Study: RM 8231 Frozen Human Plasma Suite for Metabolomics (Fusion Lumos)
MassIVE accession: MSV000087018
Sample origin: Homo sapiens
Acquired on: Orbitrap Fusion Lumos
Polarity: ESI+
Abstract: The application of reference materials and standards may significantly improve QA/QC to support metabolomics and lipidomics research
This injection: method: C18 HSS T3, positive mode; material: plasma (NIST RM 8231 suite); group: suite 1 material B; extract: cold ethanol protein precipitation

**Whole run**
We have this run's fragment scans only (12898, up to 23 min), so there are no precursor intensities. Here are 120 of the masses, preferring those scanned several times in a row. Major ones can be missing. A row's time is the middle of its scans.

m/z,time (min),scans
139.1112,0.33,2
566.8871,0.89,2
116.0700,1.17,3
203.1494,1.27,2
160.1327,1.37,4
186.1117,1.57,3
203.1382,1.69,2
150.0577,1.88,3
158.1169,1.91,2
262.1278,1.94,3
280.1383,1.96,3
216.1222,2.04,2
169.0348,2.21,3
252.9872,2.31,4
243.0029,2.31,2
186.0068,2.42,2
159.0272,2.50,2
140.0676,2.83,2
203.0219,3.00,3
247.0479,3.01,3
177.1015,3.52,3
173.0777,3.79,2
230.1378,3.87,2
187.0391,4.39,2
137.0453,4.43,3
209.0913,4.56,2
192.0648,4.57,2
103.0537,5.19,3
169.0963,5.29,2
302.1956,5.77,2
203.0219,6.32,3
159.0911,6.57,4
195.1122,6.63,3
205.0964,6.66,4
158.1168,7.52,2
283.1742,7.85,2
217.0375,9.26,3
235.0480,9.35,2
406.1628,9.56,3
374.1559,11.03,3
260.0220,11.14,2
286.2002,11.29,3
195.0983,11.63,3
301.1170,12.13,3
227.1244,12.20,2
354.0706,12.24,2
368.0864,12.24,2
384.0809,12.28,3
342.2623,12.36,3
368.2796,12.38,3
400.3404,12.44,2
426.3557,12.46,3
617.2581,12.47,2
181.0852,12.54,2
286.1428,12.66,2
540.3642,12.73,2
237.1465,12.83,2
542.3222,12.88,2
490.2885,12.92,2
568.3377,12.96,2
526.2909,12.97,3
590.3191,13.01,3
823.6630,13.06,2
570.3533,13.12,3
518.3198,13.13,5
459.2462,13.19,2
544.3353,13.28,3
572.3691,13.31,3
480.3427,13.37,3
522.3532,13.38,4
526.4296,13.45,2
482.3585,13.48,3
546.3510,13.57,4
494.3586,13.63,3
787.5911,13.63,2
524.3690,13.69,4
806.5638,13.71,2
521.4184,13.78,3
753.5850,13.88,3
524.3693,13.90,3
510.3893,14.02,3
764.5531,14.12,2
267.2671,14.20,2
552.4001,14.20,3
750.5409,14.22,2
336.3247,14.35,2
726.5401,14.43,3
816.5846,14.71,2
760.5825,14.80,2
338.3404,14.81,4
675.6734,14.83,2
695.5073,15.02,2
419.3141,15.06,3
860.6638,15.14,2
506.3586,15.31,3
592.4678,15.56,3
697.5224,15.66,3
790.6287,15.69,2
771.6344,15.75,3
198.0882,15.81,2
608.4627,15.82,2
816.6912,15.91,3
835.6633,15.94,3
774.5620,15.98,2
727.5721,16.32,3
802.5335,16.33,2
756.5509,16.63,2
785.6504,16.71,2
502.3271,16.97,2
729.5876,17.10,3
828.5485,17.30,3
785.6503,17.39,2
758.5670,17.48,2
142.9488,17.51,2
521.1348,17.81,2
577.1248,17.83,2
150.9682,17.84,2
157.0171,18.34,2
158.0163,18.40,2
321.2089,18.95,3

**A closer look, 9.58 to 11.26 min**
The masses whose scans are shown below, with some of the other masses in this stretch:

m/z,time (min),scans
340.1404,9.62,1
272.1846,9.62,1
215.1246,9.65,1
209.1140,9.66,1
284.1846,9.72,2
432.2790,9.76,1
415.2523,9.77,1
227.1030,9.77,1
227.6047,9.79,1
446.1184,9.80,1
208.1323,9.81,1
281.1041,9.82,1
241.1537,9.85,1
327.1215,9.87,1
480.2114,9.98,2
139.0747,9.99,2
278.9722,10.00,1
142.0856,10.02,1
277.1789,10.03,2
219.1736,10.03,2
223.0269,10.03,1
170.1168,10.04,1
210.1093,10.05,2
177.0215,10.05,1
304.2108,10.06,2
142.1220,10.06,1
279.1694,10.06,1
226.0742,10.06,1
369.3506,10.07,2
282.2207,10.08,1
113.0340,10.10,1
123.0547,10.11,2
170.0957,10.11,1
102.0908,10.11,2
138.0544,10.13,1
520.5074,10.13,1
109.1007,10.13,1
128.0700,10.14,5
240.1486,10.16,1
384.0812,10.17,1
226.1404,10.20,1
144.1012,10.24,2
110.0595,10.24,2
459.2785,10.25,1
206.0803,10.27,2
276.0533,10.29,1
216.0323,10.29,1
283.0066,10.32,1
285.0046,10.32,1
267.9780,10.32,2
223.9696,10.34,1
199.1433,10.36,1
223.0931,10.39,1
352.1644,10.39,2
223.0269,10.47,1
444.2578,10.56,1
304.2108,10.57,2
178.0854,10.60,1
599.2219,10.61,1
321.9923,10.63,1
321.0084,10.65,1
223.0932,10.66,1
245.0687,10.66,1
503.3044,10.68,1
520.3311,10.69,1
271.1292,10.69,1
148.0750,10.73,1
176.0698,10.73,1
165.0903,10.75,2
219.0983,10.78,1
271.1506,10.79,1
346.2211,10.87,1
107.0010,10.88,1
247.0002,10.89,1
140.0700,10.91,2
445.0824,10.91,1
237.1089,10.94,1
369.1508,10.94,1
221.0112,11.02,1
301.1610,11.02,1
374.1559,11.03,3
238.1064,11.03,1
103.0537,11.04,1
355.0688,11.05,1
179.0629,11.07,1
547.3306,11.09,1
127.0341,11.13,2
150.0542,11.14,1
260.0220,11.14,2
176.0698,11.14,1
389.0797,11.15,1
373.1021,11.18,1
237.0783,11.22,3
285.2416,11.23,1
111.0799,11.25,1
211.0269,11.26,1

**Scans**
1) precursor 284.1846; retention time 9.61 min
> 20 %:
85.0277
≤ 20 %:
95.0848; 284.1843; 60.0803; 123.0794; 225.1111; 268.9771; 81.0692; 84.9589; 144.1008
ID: Level 3: CAR 8:2 | C15H25NO4 | [M+H]+. Double-bond position and branching are not determined.
Assigned peaks: 60.0803 C3H10N+ | 85.0277 C4H5O2+ | 95.0848 C7H11+ | 123.0794 C8H11O+ | 225.1111 C12H17O4+ | 284.1843 precursor

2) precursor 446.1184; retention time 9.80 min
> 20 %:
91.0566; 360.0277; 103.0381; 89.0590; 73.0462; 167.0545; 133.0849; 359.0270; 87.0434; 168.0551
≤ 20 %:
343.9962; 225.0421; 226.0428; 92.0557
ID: Low-mass fragments fit 133.0849 C6H13O3+, 103.0381 C4H7O3+, 89.0590 C4H9O2+, 87.0434 C4H7O2+. Often a marker: 133.0849 (polyethylene glycol unit), 89.0590 (polyethylene glycol unit); isomers are possible.

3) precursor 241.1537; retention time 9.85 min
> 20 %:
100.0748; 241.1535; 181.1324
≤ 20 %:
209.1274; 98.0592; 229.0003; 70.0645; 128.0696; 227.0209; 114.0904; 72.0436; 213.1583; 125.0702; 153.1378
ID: Composition C12H21N2O3+; not identified further.
Candidates for C12H20N2O3 [M+H]+, with the chance of each: Methylcordysinin A, COC1CCC2C(=O)NC(CC(C)C)C(=O)N12 (28%) | Gallaecimonamide B, COC12CCCN1C(=O)C(CC(C)C)NC2=O (28%) | not listed (44%)
Assigned peaks: 70.0645 C4H8N+ | 72.0436 C3H6NO+ | 98.0592 C5H8NO+ | 100.0748 C5H10NO+ | 114.0904 C6H12NO+ | 128.0696 C6H10NO2+ | 181.1324 C10H17N2O+ | 209.1274 C11H17N2O2+ | 213.1583 C11H21N2O2+ | 241.1535 precursor

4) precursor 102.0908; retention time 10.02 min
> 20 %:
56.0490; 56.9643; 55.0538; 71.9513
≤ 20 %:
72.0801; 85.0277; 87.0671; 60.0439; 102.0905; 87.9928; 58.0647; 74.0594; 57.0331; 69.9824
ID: Composition C5H12NO+; not identified further. Possibly formed in the source.
Assigned peaks: 55.0538 C4H7+ | 56.0490 C3H6N+ | 57.0331 C3H5O+ | 58.0647 C3H8N+ | 60.0439 C2H6NO+ | 72.0801 C4H10N+ | 74.0594 C3H8NO+ | 102.0905 precursor

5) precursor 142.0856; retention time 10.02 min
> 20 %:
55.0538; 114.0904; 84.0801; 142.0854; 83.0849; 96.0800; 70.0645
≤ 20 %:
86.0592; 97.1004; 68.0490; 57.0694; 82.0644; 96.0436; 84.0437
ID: Composition C7H12NO2+; not identified further.
Assigned peaks: 55.0538 C4H7+ | 57.0694 C4H9+ | 68.0490 C4H6N+ | 70.0645 C4H8N+ | 82.0644 C5H8N+ | 83.0849 C6H11+ | 84.0437 C4H6NO+ | 84.0801 C5H10N+ | 86.0592 C4H8NO+ | 96.0436 C5H6NO+ | 96.0800 C6H10N+ | 114.0904 C6H12NO+ | 142.0854 precursor

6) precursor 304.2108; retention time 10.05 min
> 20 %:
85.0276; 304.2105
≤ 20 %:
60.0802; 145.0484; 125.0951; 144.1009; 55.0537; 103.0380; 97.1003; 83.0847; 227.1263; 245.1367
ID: Level 3: CAR 8:0;O | C15H29NO5 | [M+H]+. The places of the oxygens and of any double bond are not determined.
Assigned peaks: 60.0802 C3H10N+ | 85.0276 C4H5O2+ | 125.0951 C8H13O+ | 145.0484 C6H9O4+ | 304.2105 precursor

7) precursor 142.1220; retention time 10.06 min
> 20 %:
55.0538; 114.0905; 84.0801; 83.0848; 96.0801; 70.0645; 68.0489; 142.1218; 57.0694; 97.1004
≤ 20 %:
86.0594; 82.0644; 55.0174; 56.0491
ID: Composition C8H16NO+; not identified further.
Assigned peaks: 55.0174 C3H3O+ | 55.0538 C4H7+ | 56.0491 C3H6N+ | 57.0694 C4H9+ | 68.0489 C4H6N+ | 70.0645 C4H8N+ | 82.0644 C5H8N+ | 83.0848 C6H11+ | 84.0801 C5H10N+ | 86.0594 C4H8NO+ | 96.0801 C6H10N+ | 97.1004 C7H13+ | 114.0905 C6H12NO+ | 142.1218 precursor

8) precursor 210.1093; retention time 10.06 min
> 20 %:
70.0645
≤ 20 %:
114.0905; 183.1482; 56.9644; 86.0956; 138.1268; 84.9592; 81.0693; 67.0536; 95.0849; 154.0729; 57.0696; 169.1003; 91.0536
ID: Composition C9H17NNaO3+; not identified further. This ion alone may not settle the call.
Assigned peaks: 57.0696 C4H9+ | 67.0536 C5H7+ | 70.0645 C4H8N+ | 81.0693 C6H9+ | 86.0956 C5H12N+ | 91.0536 C7H7+ | 95.0849 C7H11+ | 114.0905 C6H12NO+

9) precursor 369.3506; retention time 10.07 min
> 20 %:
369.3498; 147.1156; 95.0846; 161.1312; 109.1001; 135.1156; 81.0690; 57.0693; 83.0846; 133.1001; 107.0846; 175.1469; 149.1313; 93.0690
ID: Composition C27H45+; not identified further.
Assigned peaks: 57.0693 C4H9+ | 81.0690 C6H9+ | 83.0846 C6H11+ | 93.0690 C7H9+ | 95.0846 C7H11+ | 107.0846 C8H11+ | 109.1001 C8H13+ | 133.1001 C10H13+ | 135.1156 C10H15+ | 147.1156 C11H15+ | 149.1313 C11H17+ | 161.1312 C12H17+ | 175.1469 C13H19+ | 369.3498 precursor

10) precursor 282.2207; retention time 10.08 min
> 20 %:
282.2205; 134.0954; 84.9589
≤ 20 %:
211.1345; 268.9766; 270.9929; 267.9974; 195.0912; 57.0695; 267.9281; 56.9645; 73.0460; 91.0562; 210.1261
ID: Composition C20H28N+; not identified further.
Candidates for C20H27N [M+H]+, with the chance of each: N-phenyl-4-(2,4,4-trimethylpentan-2-yl)aniline, CC(C)(C)CC(C)(C)c1ccc(Nc2ccccc2)cc1 (14%) | DBDPA, CC(C)(C)c1ccc(Nc2ccc(C(C)(C)C)cc2)cc1 (4%) | not listed (82%)
Assigned peaks: 57.0695 C4H9+ | 134.0954 C9H12N+ | 210.1261 C15H16N+ | 211.1345 C15H17N+• | 282.2205 precursor

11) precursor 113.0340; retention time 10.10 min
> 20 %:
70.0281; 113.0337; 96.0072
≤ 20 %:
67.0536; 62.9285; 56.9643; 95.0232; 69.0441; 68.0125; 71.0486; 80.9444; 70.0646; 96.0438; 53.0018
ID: Formula C4H4N2O2, ion [M+H]+. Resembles Uracil ([nH]1c(=O)cc[nH]c1=O) but not peak for peak; possibly an isomer.
Assigned peaks: 68.0125 C3H2NO+ | 69.0441 C3H5N2+ | 70.0281 C3H4NO+ | 95.0232 C4H3N2O+ | 96.0072 C4H2NO2+ | 113.0337 precursor

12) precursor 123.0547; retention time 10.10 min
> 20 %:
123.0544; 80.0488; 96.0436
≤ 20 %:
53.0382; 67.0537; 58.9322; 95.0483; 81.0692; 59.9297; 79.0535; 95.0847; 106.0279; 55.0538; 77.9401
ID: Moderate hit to Nicotinamide, NC(=O)c1cccnc1; C6H6N2O as [M+H]+. The formula is firmer than the structure. Could also be Isonicotinamide (NC(=O)c1ccncc1).
Assigned peaks: 53.0382 C4H5+ | 80.0488 C5H6N+ | 96.0436 C5H6NO+ | 106.0279 C6H4NO+ | 123.0544 precursor

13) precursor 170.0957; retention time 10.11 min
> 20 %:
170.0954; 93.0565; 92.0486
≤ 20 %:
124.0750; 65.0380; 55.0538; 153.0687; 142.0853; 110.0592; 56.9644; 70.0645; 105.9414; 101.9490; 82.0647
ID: Composition C12H12N+; not identified further.
Assigned peaks: 55.0538 C4H7+ | 65.0380 C5H5+ | 70.0645 C4H8N+ | 92.0486 C6H6N+ | 93.0565 C6H7N+• | 153.0687 C12H9+ | 170.0954 precursor

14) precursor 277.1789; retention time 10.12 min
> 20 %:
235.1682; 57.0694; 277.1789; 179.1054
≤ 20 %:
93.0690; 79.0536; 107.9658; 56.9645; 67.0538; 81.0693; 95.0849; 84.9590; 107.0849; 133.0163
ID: Composition C17H25O3+; not identified further.
Assigned peaks: 57.0694 C4H9+ | 67.0538 C5H7+ | 79.0536 C6H7+ | 81.0693 C6H9+ | 93.0690 C7H9+ | 95.0849 C7H11+ | 107.0849 C8H11+ | 179.1054 C11H15O2+ | 235.1682 C15H23O2+ | 277.1789 precursor

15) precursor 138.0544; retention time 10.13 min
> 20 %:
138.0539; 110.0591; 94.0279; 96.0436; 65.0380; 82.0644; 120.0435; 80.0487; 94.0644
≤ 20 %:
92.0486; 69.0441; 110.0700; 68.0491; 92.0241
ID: Composition C7H8NO2+; not identified further.
Assigned peaks: 65.0380 C5H5+ | 68.0491 C4H6N+ | 80.0487 C5H6N+ | 82.0644 C5H8N+ | 92.0241 C6H4O+• | 92.0486 C6H6N+ | 94.0279 C5H4NO+ | 94.0644 C6H8N+ | 96.0436 C5H6NO+ | 110.0591 C6H8NO+ | 120.0435 C7H6NO+ | 138.0539 precursor

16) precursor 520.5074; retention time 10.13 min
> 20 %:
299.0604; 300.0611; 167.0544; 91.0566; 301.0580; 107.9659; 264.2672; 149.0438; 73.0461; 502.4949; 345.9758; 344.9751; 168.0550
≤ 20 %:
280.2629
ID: ceramide; Cer 18:1;O2/16:0; C34H67NO3; [M+H-H2O]+. Double-bond positions are not determined.
Assigned peaks: 264.2672 C18H34N+ | 502.4949 C34H64NO+

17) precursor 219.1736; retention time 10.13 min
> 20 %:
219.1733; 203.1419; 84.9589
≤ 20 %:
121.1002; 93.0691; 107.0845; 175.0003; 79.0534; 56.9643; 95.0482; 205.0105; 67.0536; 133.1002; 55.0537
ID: Composition C15H23O+; not identified further.
Candidates for C15H24O2 [M+H-H2O]+, with the chance of each: 3,5-Di-tert-butyl-4-hydroxybenzyl alcohol, CC(C)(C)c1cc(CO)cc(C(C)(C)C)c1O (28%) | not listed (72%)
Assigned peaks: 55.0537 C4H7+ | 67.0536 C5H7+ | 79.0534 C6H7+ | 93.0691 C7H9+ | 95.0482 C6H7O+ | 107.0845 C8H11+ | 121.1002 C9H13+ | 133.1002 C10H13+ | 203.1419 C14H19O+ | 219.1733 precursor

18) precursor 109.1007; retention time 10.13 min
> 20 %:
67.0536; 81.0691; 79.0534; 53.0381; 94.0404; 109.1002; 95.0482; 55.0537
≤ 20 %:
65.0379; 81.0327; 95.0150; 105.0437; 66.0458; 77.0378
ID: Composition C8H13+; not identified further.
Assigned peaks: 53.0381 C4H5+ | 55.0537 C4H7+ | 65.0379 C5H5+ | 67.0536 C5H7+ | 79.0534 C6H7+ | 81.0691 C6H9+ | 109.1002 precursor

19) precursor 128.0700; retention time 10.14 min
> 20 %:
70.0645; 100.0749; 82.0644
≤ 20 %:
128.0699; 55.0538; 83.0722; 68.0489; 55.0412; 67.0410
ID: Composition C6H10NO2+; not identified further.
Assigned peaks: 55.0538 C4H7+ | 70.0645 C4H8N+ | 82.0644 C5H8N+ | 100.0749 C5H10NO+ | 128.0699 precursor

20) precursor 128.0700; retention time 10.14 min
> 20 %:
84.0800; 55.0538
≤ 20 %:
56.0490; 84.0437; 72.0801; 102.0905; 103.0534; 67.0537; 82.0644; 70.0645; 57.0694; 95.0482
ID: Composition C6H10NO2+; not identified further.
Assigned peaks: 55.0538 C4H7+ | 56.0490 C3H6N+ | 67.0537 C5H7+ | 72.0801 C4H10N+ | 82.0644 C5H8N+ | 84.0437 C4H6NO+ | 84.0800 C5H10N+

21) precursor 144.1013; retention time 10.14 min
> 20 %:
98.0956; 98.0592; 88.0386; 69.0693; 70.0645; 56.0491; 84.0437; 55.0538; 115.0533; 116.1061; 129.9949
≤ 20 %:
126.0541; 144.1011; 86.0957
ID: Composition C7H14NO2+; not identified further.
Assigned peaks: 55.0538 C4H7+ | 56.0491 C3H6N+ | 69.0693 C5H9+ | 70.0645 C4H8N+ | 84.0437 C4H6NO+ | 86.0957 C5H12N+ | 88.0386 C3H6NO2+ | 98.0592 C5H8NO+ | 98.0956 C6H12N+ | 116.1061 C6H14NO+ | 144.1011 precursor

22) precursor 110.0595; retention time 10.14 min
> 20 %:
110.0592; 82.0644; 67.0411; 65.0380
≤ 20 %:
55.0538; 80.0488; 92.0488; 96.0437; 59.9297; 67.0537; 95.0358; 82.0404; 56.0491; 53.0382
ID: Composition C6H8NO+; not identified further.
Assigned peaks: 53.0382 C4H5+ | 55.0538 C4H7+ | 56.0491 C3H6N+ | 65.0380 C5H5+ | 67.0537 C5H7+ | 80.0488 C5H6N+ | 82.0644 C5H8N+ | 92.0488 C6H6N+ | 95.0358 C5H5NO+• | 96.0437 C5H6NO+ | 110.0592 precursor

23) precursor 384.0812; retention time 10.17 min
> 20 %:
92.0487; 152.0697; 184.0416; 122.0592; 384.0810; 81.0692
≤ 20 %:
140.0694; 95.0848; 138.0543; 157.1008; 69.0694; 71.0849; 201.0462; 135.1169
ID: C16H16F2N3O4S+ fits the precursor's mass; [M+H]+ of C16H15F2N3O4S. Structure not assigned.
Assigned peaks: 69.0694 C5H9+ | 71.0849 C5H11+ | 81.0692 C6H9+ | 92.0487 C6H6N+ | 95.0848 C7H11+ | 122.0592 C7H8NO+ | 140.0694 C7H10NO2+ | 384.0810 precursor

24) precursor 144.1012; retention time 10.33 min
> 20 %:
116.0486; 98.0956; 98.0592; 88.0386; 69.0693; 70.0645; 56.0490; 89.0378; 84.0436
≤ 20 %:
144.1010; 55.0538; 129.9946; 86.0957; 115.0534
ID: Composition C7H14NO2+; not identified further.
Assigned peaks: 55.0538 C4H7+ | 56.0490 C3H6N+ | 69.0693 C5H9+ | 70.0645 C4H8N+ | 84.0436 C4H6NO+ | 86.0957 C5H12N+ | 88.0386 C3H6NO2+ | 98.0592 C5H8NO+ | 98.0956 C6H12N+ | 144.1010 precursor

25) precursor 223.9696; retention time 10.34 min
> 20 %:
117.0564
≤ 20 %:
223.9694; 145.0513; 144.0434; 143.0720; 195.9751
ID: Ion C9H7BrNO+, likely [M+H]+ of C9H6BrNO; structure open.
Assigned peaks: 117.0564 C8H7N+• | 144.0434 C9H6NO+ | 145.0513 C9H7NO+• | 223.9694 precursor

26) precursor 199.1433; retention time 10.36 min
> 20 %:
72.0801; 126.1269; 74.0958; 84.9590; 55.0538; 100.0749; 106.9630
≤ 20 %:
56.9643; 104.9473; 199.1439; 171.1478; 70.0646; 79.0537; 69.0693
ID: Composition C10H19N2O2+; not identified further.
Candidates for C10H18N2O2 [M+H]+, with the chance of each: 3,6-Diisopropylpiperazine-2,5-dione, CC(C)C1NC(=O)C(C(C)C)NC1=O (11%) | not listed (89%)
Assigned peaks: 55.0538 C4H7+ | 69.0693 C5H9+ | 70.0646 C4H8N+ | 72.0801 C4H10N+ | 74.0958 C4H12N+ | 79.0537 C6H7+ | 100.0749 C5H10NO+ | 126.1269 C8H16N+ | 171.1478 C9H19N2O+ | 199.1439 precursor

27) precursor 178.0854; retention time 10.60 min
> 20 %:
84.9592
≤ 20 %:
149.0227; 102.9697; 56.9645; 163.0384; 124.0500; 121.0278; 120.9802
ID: Composition C10H12NO2+; not identified further. A better scan would help confirm this. Some main peaks are unassigned, so the spectrum may be mixed.

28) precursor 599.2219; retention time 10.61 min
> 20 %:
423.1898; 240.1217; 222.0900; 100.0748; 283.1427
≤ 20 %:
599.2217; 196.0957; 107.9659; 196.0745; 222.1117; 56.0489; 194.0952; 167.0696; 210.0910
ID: Ion C30H35N2O11+, likely [M+H]+ of C30H34N2O11; structure open.
Candidates for C30H34N2O11 [M+H]+, with the chance of each: COc1cc(OC2OC(C(=O)O)C(O)C(O)C2O)ccc1OCCNCC(O)COc1cccc2[nH]c3ccccc3c12 (in silico) (5%) | COc1ccc(OC2OC(C(=O)O)C(O)C(O)C2O)cc1OCCNCC(O)COc1cccc2[nH]c3ccccc3c12 (in silico) (3%) | COc1ccc(O)cc1OCCNCC(COc1cccc2[nH]c3ccccc3c12)OC1OC(C(=O)O)C(O)C(O)C1O (in silico) (3%) | not listed (89%)
Assigned peaks: 56.0489 C3H6N+ | 100.0748 C5H10NO+ | 194.0952 C14H12N+ | 196.0745 C13H10NO+ | 196.0957 C10H14NO3+ | 222.0900 C15H12NO+ | 222.1117 C12H16NO3+ | 240.1217 C12H18NO4+ | 283.1427 C17H19N2O2+ | 423.1898 C24H27N2O5+ | 599.2217 precursor

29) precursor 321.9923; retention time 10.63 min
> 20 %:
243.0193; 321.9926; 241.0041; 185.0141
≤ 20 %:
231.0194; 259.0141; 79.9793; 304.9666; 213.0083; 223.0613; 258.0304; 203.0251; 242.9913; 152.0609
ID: Ion C14H9ClNO4S+, likely [M+H]+ of C14H8ClNO4S; structure open.
Candidates, with the chance of each: NS(=O)(=O)c1cc2c(cc1Cl)C(=O)c1ccccc1C2=O as [M+H]+ (in silico) (17%) | 2-(4-chloro-3-sulfamoylbenzoyl)benzoic acid, NS(=O)(=O)c1cc(C(=O)c2ccccc2C(=O)O)ccc1Cl as [M+H-H2O]+ (6%) | not listed (77%)
Assigned peaks: 185.0141 C12H6Cl+ | 203.0251 C12H8ClO+ | 213.0083 C13H6ClO+ | 231.0194 C13H8ClO2+ | 243.0193 C14H8ClO2+ | 258.0304 C14H9ClNO2+ | 259.0141 C14H8ClO3+ | 321.9926 precursor

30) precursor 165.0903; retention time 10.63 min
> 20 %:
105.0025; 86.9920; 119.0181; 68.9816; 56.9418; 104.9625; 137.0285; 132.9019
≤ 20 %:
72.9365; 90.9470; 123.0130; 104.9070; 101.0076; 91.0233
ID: Ion formula probably C10H13O2+. This spectrum alone may not be enough to confirm it. Some main peaks are unassigned, so the spectrum may be mixed.

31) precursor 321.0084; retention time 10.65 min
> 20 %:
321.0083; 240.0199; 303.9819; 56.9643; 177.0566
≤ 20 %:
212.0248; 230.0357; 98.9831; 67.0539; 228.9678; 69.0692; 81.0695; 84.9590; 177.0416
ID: Composition C14H10ClN2O3S+; not identified further.
Assigned peaks: 177.0566 C13H7N+• | 212.0248 C13H7ClN+ | 230.0357 C13H9ClNO+ | 240.0199 C14H7ClNO+ | 321.0083 precursor

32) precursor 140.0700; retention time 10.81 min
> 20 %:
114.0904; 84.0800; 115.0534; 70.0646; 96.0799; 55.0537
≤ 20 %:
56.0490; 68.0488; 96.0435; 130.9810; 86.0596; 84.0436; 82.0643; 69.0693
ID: Composition C7H10NO2+; not identified further.
Assigned peaks: 55.0537 C4H7+ | 56.0490 C3H6N+ | 68.0488 C4H6N+ | 69.0693 C5H9+ | 70.0646 C4H8N+ | 82.0643 C5H8N+ | 84.0436 C4H6NO+ | 84.0800 C5H10N+ | 86.0596 C4H8NO+ | 96.0435 C5H6NO+ | 96.0799 C6H10N+

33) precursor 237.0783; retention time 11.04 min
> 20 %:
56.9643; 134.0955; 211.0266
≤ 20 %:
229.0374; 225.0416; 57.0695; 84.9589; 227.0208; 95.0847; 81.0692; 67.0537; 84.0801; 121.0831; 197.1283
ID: Likely siloxane background ion. A better scan would help confirm this.

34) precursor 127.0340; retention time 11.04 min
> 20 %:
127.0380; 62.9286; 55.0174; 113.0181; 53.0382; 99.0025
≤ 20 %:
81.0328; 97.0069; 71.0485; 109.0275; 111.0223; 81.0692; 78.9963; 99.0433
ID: Neutral losses: C2H4 to 99.0025. Low-mass fragments fit 71.0485 C4H7O+.

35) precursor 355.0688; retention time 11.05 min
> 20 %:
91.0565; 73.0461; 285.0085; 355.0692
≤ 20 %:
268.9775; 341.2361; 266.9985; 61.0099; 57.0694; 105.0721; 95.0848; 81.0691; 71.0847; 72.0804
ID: Likely siloxane background ion.

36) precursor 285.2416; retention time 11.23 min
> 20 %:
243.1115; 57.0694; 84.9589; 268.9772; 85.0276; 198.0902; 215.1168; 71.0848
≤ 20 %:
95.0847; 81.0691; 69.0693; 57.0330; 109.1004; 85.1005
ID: Ion formula probably C17H33O3+.
Assigned peaks: 57.0330 C3H5O+ | 57.0694 C4H9+ | 69.0693 C5H9+ | 71.0848 C5H11+ | 81.0691 C6H9+ | 85.0276 C4H5O2+ | 85.1005 C6H13+ | 95.0847 C7H11+ | 109.1004 C8H13+

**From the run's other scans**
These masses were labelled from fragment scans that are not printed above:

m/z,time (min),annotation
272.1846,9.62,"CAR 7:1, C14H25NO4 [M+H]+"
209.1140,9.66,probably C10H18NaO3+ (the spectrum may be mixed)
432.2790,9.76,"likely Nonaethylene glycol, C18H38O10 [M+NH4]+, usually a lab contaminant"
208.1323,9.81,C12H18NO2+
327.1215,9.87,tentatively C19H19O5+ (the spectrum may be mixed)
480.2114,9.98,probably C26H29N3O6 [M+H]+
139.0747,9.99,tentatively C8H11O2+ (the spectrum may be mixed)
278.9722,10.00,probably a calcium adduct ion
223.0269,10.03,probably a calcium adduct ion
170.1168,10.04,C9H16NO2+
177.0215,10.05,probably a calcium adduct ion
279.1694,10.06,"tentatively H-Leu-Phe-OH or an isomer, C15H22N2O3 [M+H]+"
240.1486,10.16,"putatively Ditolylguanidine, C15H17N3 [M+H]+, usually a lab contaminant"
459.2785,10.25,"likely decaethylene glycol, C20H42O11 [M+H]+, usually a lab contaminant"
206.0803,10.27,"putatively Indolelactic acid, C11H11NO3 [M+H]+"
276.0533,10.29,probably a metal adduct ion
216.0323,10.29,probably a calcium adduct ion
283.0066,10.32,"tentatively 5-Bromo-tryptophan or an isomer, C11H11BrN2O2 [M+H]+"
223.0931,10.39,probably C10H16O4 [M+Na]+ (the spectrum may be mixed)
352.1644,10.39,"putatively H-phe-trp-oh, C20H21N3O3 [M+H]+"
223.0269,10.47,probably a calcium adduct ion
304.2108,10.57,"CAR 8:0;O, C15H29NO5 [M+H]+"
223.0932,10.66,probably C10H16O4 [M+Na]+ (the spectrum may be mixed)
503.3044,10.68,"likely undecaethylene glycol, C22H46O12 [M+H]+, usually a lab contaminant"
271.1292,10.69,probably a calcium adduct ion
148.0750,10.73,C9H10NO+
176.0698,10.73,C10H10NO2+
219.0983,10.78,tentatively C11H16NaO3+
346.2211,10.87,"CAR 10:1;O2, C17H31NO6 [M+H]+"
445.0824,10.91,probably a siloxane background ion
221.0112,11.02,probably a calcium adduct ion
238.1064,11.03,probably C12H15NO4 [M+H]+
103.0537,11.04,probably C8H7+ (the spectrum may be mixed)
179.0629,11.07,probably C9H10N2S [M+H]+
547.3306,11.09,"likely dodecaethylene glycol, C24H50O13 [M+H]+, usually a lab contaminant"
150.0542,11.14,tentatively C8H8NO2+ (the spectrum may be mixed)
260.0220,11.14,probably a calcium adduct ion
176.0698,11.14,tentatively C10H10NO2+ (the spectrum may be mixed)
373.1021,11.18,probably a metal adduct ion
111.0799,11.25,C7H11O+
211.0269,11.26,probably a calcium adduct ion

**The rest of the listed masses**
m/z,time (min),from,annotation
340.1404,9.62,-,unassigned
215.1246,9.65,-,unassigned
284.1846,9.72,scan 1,"CAR 8:2, C15H25NO4 [M+H]+"
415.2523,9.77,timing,"probably [M+H]+ of the molecule that gives 432.2790 (likely Nonaethylene glycol), usually a lab contaminant"
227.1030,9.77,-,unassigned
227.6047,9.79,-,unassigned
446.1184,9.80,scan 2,unassigned
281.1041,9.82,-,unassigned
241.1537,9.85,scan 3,C12H21N2O3+
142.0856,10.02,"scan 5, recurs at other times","C7H12NO2+ (perhaps background, or a peak's tail)"
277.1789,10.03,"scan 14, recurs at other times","C17H25O3+ (perhaps background, or a peak's tail)"
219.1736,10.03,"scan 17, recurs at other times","C15H23O+ (perhaps background, or a peak's tail)"
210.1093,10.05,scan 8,probably C9H17NNaO3+
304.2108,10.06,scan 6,"CAR 8:0;O, C15H29NO5 [M+H]+"
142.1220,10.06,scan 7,C8H16NO+
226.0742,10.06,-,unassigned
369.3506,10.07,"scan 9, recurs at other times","C27H45+ (perhaps background, or a peak's tail)"
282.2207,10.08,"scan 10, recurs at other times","C20H28N+ (perhaps background, or a peak's tail)"
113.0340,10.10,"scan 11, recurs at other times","tentatively Uracil or an isomer, C4H4N2O2 [M+H]+ (perhaps background, or a peak's tail)"
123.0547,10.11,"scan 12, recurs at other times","tentatively Nicotinamide or an isomer, C6H6N2O [M+H]+ (perhaps background, or a peak's tail)"
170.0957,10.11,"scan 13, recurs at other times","C12H12N+ (perhaps background, or a peak's tail)"
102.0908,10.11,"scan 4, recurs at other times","C5H12NO+ (perhaps background, or a peak's tail)"
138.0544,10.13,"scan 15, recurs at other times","C7H8NO2+ (perhaps background, or a peak's tail)"
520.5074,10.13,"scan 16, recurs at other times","Cer 18:1;O2/16:0, C34H67NO3 [M+H-H2O]+ (perhaps background, or a peak's tail)"
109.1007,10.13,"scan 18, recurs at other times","C8H13+ (perhaps background, or a peak's tail)"
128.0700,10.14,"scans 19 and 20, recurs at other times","C6H10NO2+ (perhaps background, or a peak's tail)"
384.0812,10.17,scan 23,probably C16H15F2N3O4S [M+H]+
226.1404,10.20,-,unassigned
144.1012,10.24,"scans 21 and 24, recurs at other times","C7H14NO2+ (perhaps background, or a peak's tail)"
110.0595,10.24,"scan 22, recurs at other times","C6H8NO+ (perhaps background, or a peak's tail)"
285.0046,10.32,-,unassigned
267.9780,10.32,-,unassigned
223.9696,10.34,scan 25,probably C9H6BrNO [M+H]+
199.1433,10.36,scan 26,C10H19N2O2+
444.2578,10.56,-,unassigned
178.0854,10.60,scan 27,probably C10H12NO2+ (the spectrum may be mixed)
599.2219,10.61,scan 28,probably C30H34N2O11 [M+H]+
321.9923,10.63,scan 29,probably C14H8ClNO4S [M+H]+
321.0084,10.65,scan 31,C14H10ClN2O3S+
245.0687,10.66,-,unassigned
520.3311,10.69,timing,"probably [M+NH4]+ of the molecule that gives 503.3044 (likely undecaethylene glycol), usually a lab contaminant"
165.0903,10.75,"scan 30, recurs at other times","tentatively C10H13O2+ (the spectrum may be mixed) (perhaps background, or a peak's tail)"
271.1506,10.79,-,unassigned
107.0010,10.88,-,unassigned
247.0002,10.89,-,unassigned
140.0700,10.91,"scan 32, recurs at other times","C7H10NO2+ (perhaps background, or a peak's tail)"
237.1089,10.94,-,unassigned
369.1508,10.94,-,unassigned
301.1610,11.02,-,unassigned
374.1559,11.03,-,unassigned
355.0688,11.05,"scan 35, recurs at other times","probably a siloxane background ion (perhaps background, or a peak's tail)"
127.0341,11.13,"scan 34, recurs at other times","unassigned (perhaps background, or a peak's tail)"
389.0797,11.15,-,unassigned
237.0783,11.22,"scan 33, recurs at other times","probably a siloxane background ion (perhaps background, or a peak's tail)"
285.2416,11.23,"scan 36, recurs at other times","tentatively C17H33O3+ (perhaps background, or a peak's tail)"

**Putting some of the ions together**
- At 9.76 min, 2 masses probably come from one molecule, likely Nonaethylene glycol (C18H38O10), usually a lab contaminant: 432.2790 [M+NH4]+ and 415.2523 [M+H]+.
- At 10.68 min, 2 masses probably come from one molecule, likely undecaethylene glycol (C22H46O12), usually a lab contaminant: 503.3044 [M+H]+ and 520.3311 [M+NH4]+.